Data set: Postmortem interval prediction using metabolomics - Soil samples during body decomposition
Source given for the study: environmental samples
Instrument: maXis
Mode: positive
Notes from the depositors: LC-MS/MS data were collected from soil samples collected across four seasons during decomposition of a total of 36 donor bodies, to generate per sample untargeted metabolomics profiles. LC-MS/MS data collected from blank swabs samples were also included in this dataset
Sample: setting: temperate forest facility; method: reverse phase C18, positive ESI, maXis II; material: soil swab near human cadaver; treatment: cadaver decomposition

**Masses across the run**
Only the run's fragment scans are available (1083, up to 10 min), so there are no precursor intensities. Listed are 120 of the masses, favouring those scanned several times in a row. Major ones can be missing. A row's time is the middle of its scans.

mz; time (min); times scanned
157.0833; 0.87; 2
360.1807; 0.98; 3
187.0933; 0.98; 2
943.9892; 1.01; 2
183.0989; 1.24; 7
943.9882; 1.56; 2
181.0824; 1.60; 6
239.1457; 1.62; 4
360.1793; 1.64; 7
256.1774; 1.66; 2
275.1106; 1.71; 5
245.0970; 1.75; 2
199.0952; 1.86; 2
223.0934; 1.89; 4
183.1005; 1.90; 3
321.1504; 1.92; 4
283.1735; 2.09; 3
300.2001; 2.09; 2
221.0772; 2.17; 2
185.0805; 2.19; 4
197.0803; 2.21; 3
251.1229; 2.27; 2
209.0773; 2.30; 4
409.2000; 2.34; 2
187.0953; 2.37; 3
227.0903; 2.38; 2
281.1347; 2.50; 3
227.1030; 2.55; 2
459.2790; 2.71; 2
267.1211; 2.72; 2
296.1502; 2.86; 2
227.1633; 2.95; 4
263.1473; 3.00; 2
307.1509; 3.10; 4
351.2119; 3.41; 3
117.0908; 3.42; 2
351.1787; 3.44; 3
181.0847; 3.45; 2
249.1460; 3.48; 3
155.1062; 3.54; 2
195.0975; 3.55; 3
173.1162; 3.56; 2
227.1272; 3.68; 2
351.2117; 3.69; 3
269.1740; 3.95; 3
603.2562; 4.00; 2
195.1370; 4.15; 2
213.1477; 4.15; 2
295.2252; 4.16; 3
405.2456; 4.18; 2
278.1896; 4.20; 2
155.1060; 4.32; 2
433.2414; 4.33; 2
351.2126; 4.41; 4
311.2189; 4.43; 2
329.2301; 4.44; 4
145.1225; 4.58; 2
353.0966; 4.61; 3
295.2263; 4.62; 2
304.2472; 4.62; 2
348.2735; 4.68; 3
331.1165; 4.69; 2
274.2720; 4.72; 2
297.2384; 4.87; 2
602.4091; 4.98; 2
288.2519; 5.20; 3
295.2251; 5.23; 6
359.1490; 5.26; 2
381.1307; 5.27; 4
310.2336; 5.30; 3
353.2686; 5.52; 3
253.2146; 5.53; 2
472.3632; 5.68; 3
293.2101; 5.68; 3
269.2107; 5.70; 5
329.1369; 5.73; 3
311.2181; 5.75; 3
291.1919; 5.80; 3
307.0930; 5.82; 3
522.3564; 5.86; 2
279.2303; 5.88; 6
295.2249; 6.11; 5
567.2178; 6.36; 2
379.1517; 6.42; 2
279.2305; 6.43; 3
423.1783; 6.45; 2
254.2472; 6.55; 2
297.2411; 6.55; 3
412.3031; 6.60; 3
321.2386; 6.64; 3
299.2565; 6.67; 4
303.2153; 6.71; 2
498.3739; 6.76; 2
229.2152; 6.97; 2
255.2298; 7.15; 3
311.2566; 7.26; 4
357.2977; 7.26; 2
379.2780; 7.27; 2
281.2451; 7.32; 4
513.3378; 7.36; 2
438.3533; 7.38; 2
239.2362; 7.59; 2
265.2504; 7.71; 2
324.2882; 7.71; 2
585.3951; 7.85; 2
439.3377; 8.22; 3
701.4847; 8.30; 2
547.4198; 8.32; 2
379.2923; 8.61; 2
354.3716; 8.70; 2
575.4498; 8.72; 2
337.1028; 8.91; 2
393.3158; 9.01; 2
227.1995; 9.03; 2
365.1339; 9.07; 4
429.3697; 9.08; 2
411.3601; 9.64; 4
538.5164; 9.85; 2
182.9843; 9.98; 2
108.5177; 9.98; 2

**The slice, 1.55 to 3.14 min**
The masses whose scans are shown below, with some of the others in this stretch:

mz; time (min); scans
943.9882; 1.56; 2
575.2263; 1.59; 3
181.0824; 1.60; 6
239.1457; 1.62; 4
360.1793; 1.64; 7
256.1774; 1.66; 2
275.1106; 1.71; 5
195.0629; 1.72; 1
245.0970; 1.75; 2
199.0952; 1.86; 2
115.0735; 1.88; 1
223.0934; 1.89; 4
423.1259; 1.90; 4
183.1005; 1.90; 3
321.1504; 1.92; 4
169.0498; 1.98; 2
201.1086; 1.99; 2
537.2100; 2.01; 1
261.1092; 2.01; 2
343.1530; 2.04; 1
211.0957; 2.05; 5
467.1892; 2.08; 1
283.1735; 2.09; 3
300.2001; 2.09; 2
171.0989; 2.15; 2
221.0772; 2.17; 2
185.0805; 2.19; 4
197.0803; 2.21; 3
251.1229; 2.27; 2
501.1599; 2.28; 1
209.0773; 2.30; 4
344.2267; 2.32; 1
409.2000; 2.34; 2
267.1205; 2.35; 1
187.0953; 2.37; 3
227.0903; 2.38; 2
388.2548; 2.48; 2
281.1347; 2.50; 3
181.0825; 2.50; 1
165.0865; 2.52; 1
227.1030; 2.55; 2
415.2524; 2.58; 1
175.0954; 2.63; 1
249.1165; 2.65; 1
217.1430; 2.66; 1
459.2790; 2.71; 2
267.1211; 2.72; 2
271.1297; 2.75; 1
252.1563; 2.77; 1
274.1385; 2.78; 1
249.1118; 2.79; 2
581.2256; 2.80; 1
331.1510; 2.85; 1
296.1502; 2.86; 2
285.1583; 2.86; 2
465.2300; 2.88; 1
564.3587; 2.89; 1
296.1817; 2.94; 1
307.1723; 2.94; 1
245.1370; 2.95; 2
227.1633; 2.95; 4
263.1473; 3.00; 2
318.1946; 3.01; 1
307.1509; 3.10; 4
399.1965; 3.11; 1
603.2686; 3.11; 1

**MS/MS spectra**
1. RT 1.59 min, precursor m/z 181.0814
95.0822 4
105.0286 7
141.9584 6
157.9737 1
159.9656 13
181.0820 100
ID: Ion formula probably C8H14NaO3+. This ion alone may not settle the call.

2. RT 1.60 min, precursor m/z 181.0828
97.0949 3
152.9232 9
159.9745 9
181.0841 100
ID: Ion formula probably C8H14NaO3+. This ion alone may not settle the call.

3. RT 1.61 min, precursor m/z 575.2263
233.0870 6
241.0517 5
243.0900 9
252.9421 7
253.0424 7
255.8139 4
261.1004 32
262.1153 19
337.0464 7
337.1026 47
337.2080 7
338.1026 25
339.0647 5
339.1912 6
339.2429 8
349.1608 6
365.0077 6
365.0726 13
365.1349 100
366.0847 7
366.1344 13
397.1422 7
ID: Ion formula probably C31H36NaO9+. A better scan would help confirm this. Confidence 0.72.
Peak formulas, by exact mass:
  m/z 241.0517 C14H9O4+
  m/z 337.1026 C18H18NaO5+
  m/z 339.1912 C20H28NaO3+

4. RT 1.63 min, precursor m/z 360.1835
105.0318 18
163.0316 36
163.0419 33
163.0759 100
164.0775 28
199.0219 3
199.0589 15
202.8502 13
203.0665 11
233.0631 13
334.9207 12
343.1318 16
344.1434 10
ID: Ion formula probably C20H26NO5+. A better scan would help confirm this. Confidence 0.77.
Peak formulas, by exact mass:
  m/z 105.0318 C7H5O+
  m/z 163.0759 C10H11O2+
  m/z 199.0589 C9H11O5+

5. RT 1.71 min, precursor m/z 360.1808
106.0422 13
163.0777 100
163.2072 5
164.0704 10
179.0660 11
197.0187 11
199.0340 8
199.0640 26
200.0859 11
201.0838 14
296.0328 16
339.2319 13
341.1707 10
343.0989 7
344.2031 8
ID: Ion formula C20H26NO5+; adduct and structure open. A better scan would help confirm this. Much of the strong signal is not assigned to this ion.

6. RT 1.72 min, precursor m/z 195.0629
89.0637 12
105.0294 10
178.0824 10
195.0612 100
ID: Ion formula probably C8H12NaO4+.

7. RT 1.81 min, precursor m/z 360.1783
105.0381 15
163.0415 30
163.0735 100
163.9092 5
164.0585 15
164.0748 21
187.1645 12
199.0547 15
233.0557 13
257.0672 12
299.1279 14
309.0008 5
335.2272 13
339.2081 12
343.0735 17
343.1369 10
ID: Ion formula C20H26NO5+; adduct and structure open. Confidence 0.98. Class: Benzene and substituted derivatives. A better scan would help confirm this.
Peak formulas, by exact mass:
  m/z 163.0735 C10H11O2+
  m/z 299.1279 C18H19O4+ loss of C2H7NO

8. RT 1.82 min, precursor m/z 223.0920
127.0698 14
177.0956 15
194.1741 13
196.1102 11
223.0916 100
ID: Ion formula probably C10H16NaO4+. A better scan would help confirm this.

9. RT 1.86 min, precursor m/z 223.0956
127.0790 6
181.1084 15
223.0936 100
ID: Ion formula probably C10H16NaO4+. A better scan would help confirm this.

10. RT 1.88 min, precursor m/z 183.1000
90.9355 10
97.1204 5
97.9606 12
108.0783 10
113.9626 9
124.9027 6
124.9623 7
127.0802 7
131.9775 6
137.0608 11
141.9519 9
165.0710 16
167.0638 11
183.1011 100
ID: Ion formula C10H15O3+; adduct and structure open. A better scan would help confirm this.

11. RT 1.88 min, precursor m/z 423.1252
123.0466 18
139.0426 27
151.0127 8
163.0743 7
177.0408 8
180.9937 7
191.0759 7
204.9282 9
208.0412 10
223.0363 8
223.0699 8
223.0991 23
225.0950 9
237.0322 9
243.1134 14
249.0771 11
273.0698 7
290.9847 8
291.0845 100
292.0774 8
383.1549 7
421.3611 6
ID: Ion C20H23O10+, likely [M+H]+ of C20H22O10; structure open. Confidence 0.83.
Peak formulas, by exact mass:
  m/z 163.0743 C10H11O2+
  m/z 177.0408 C6H9O6+
  m/z 225.0950 C8H17O7+
  m/z 249.0771 C13H13O5+
  m/z 291.0845 C15H15O6+
Structure candidates for C20H22O10 [M+H]+, most likely first:
  Oc1ccc(C2Oc3cc(OC4OCC(O)C(O)C4O)cc(O)c3CC2O)cc1O, p=21%
  OCC1OC(Oc2cc(O)c3c(c2)OC(c2ccc(O)c(O)c2)C(O)C3)C(O)C1O, p=4%
  Oc1cc(O)c2c(c1)OC(c1ccc(O)c(O)c1)C(OC1OCC(O)C(O)C1O)C2, p=4%
  other, p=71%

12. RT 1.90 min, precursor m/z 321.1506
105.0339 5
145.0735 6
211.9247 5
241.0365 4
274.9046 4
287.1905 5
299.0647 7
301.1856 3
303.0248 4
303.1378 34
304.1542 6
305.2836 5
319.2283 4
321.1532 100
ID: Formula: undetermined. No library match.

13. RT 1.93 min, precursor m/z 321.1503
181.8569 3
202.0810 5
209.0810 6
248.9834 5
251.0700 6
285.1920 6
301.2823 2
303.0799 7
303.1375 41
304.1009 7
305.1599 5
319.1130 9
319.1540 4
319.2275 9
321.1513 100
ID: Formula: undetermined. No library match.

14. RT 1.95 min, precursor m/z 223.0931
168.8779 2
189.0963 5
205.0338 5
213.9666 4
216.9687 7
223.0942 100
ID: Ion formula probably C10H16NaO4+. A better scan would help confirm this.

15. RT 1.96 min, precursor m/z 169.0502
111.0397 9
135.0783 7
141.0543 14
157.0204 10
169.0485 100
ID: Ion formula C8H9O4+; adduct and structure open. A better scan would help confirm this.

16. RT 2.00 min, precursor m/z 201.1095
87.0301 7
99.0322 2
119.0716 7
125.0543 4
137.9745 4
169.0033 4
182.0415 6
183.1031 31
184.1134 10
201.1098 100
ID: Ion formula probably C10H17O4+. A better scan would help confirm this. Confidence 0.80.
Peak formulas, by exact mass:
  m/z 119.0716 C5H11O3+ loss of C5H6O
  m/z 183.1031 C10H15O3+ loss of H2O
  m/z 201.1098 precursor

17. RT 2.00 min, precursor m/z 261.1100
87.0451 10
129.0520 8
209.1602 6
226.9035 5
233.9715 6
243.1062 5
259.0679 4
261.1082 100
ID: Ion formula C13H18NaO4+; adduct and structure open. This ion alone may not settle the call.

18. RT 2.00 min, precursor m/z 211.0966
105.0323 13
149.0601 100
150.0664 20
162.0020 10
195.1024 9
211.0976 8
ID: Tentatively 2-(2-Hydroxyethoxy)ethyl benzoate, O=C(OCCOCCO)c1ccccc1 (C11H14O4, [M+H]+). Confidence 0.53.
Peak formulas, by exact mass:
  m/z 105.0323 C7H5O+
  m/z 149.0601 C9H9O2+ loss of C2H6O2
  m/z 211.0976 precursor
Structure candidates for C11H14O4 [M+H]+, most likely first:
  2-(2-Hydroxyethoxy)ethyl benzoate, O=C(OCCOCCO)c1ccccc1, p=53%
  other, p=47%

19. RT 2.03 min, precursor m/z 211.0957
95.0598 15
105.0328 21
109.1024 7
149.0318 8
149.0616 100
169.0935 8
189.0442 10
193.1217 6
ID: Ion formula C11H15O4+; adduct and structure open. A better scan would help confirm this. Much of the strong signal is not assigned to this ion.

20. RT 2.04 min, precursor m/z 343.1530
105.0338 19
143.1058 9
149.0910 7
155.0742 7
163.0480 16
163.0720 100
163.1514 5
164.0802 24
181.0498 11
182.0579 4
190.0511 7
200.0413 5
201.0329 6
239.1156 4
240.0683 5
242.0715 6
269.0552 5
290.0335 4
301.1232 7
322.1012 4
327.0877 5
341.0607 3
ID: Ion formula C20H23O5+; adduct and structure open. A better scan would help confirm this. Much of the strong signal is not assigned to this ion.

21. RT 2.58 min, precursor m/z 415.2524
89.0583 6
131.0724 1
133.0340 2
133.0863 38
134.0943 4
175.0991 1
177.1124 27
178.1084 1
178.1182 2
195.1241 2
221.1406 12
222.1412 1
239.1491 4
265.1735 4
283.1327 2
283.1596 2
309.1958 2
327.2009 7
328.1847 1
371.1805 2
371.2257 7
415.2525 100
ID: C18H38O10, [M+H]+: Nonaethylene glycol or an isomer (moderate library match). OCCOCCOCCOCCOCCOCCOCCOCCOCCO. Compound class: Organooxygen compounds.
Peak formulas, by exact mass:
  m/z 89.0583 C4H9O2+
  m/z 133.0863 C6H13O3+
  m/z 177.1124 C8H17O4+
  m/z 195.1241 C8H19O5+
  m/z 221.1406 C10H21O5+
  m/z 239.1491 C10H23O6+
  m/z 327.2009 C14H31O8+ loss of C4H8O2
  m/z 371.2257 C16H35O9+ loss of C2H4O
  m/z 415.2525 precursor

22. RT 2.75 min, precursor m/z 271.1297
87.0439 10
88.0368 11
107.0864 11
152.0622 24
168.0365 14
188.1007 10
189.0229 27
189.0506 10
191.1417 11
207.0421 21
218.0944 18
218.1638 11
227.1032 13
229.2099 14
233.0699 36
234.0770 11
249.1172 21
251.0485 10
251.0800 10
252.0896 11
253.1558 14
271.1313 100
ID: Fragments with one fitting formula: 107.0864 C8H11+, 87.0439 C4H7O2+. Formula: undetermined. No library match.

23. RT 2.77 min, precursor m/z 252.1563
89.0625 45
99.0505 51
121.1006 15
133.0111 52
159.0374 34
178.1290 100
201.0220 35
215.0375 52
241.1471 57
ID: Ion formula probably C12H23NNaO3+. This ion alone may not settle the call.

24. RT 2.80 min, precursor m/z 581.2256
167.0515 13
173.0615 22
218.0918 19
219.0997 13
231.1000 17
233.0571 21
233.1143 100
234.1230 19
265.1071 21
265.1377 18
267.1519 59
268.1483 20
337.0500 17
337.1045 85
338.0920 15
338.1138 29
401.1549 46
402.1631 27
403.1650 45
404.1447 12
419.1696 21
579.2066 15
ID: Mass differences fit C6H10O5 to 419.1696. Tentative formulas, best first: C26H37N4O9S+, score 0.40. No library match.

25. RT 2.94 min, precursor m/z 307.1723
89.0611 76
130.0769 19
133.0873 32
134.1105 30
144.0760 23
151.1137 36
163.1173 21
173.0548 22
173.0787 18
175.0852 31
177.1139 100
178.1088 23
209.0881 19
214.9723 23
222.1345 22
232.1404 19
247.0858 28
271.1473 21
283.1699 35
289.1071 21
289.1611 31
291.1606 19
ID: Mass differences fit H2O to 289.1611, C2H5NO2 to 232.1404. Fragments with one fitting formula: 89.0611 C4H9O2+. Often a marker: 89.0611 (polyethylene glycol unit); isomers are possible. Formula: undetermined. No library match.

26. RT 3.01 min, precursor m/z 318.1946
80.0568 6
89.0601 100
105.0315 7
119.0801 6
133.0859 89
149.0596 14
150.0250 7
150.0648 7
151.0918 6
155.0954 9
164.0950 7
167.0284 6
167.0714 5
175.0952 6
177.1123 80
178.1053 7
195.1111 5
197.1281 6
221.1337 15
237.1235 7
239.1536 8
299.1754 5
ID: Fragments with one fitting formula: 119.0801 C4H11N2O2+, 89.0601 C4H9O2+. Often a marker: 89.0601 (polyethylene glycol unit); isomers are possible. Formula: undetermined. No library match.

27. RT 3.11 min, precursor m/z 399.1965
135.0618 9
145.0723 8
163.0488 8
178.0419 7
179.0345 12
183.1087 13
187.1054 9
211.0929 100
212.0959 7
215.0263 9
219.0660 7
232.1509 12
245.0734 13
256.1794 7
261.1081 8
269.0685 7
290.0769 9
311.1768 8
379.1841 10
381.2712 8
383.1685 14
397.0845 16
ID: Ion formula C18H32NaO8+; adduct and structure open. This ion alone may not settle the call. Confidence 0.97.
Peak formulas, by exact mass:
  m/z 179.0345 C9H7O4+
  m/z 211.0929 C9H16NaO4+
  m/z 219.0660 C12H11O4+
  m/z 383.1685 C17H28NaO8+ loss of CH4

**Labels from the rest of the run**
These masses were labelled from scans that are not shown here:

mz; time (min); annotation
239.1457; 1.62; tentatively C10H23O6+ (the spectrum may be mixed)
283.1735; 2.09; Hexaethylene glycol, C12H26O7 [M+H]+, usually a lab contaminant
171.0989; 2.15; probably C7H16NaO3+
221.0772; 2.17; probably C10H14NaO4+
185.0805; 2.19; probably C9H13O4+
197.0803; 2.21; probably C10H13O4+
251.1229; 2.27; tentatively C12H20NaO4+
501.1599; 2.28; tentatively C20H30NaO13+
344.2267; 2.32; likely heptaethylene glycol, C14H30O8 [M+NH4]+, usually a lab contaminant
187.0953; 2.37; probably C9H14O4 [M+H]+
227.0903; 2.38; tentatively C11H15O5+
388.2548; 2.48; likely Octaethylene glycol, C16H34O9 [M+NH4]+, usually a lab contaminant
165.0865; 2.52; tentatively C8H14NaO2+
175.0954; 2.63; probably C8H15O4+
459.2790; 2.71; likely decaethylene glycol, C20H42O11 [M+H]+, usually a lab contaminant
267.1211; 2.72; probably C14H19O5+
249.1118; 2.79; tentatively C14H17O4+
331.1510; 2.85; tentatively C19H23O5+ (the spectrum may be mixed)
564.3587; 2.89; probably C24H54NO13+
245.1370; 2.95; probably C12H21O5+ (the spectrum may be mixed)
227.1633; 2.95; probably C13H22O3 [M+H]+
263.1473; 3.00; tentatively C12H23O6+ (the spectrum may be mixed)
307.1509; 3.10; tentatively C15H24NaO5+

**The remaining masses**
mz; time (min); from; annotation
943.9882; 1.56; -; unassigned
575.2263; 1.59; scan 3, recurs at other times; tentatively C31H36NaO9+ (perhaps background, or a peak's tail)
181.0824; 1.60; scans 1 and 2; tentatively C8H14NaO3+
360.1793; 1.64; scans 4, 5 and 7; tentatively C20H26NO5+
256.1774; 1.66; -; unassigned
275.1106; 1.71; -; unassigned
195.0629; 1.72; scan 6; tentatively C8H12NaO4+
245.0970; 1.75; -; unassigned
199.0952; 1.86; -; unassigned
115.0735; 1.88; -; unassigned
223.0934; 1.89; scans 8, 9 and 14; tentatively C10H16NaO4+
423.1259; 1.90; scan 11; probably C20H22O10 [M+H]+
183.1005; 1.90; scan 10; probably C10H15O3+
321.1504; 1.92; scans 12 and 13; unassigned
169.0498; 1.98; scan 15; probably C8H9O4+
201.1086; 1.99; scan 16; tentatively C10H17O4+
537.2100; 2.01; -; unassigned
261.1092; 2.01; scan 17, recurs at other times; probably C13H18NaO4+ (perhaps background, or a peak's tail)
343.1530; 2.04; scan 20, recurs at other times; probably C20H23O5+ (the spectrum may be mixed) (perhaps background, or a peak's tail)
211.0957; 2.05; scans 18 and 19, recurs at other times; tentatively 2-(2-Hydroxyethoxy)ethyl benzoate, C11H14O4 [M+H]+, usually a lab contaminant (perhaps background, or a peak's tail)
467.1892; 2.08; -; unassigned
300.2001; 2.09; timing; probably [M+NH4]+ of the molecule that gives 283.1735 (Hexaethylene glycol), usually a lab contaminant
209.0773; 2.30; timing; probably [M+Na]+ of the molecule that gives 187.0953 (C9H14O4)
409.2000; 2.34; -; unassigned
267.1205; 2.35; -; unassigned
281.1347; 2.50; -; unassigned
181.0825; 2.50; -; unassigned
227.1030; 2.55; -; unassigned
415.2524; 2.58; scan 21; tentatively Nonaethylene glycol or an isomer, C18H38O10 [M+H]+, usually a lab contaminant
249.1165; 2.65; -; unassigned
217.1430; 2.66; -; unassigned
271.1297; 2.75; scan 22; unassigned
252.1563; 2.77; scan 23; tentatively C12H23NNaO3+
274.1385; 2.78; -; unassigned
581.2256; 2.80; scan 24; unassigned
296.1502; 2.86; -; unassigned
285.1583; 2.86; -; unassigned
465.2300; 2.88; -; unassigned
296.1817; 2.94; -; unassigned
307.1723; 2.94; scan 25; unassigned
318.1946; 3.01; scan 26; unassigned
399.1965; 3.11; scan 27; probably C18H32NaO8+
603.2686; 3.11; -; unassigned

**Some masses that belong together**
- At 2.09 min, 2 masses probably come from one molecule, Hexaethylene glycol (C12H26O7), usually a lab contaminant: 283.1735 [M+H]+ and 300.2001 [M+NH4]+.
- At 2.37 min, 2 masses probably come from one molecule, C9H14O4: 187.0953 [M+H]+ and 209.0773 [M+Na]+.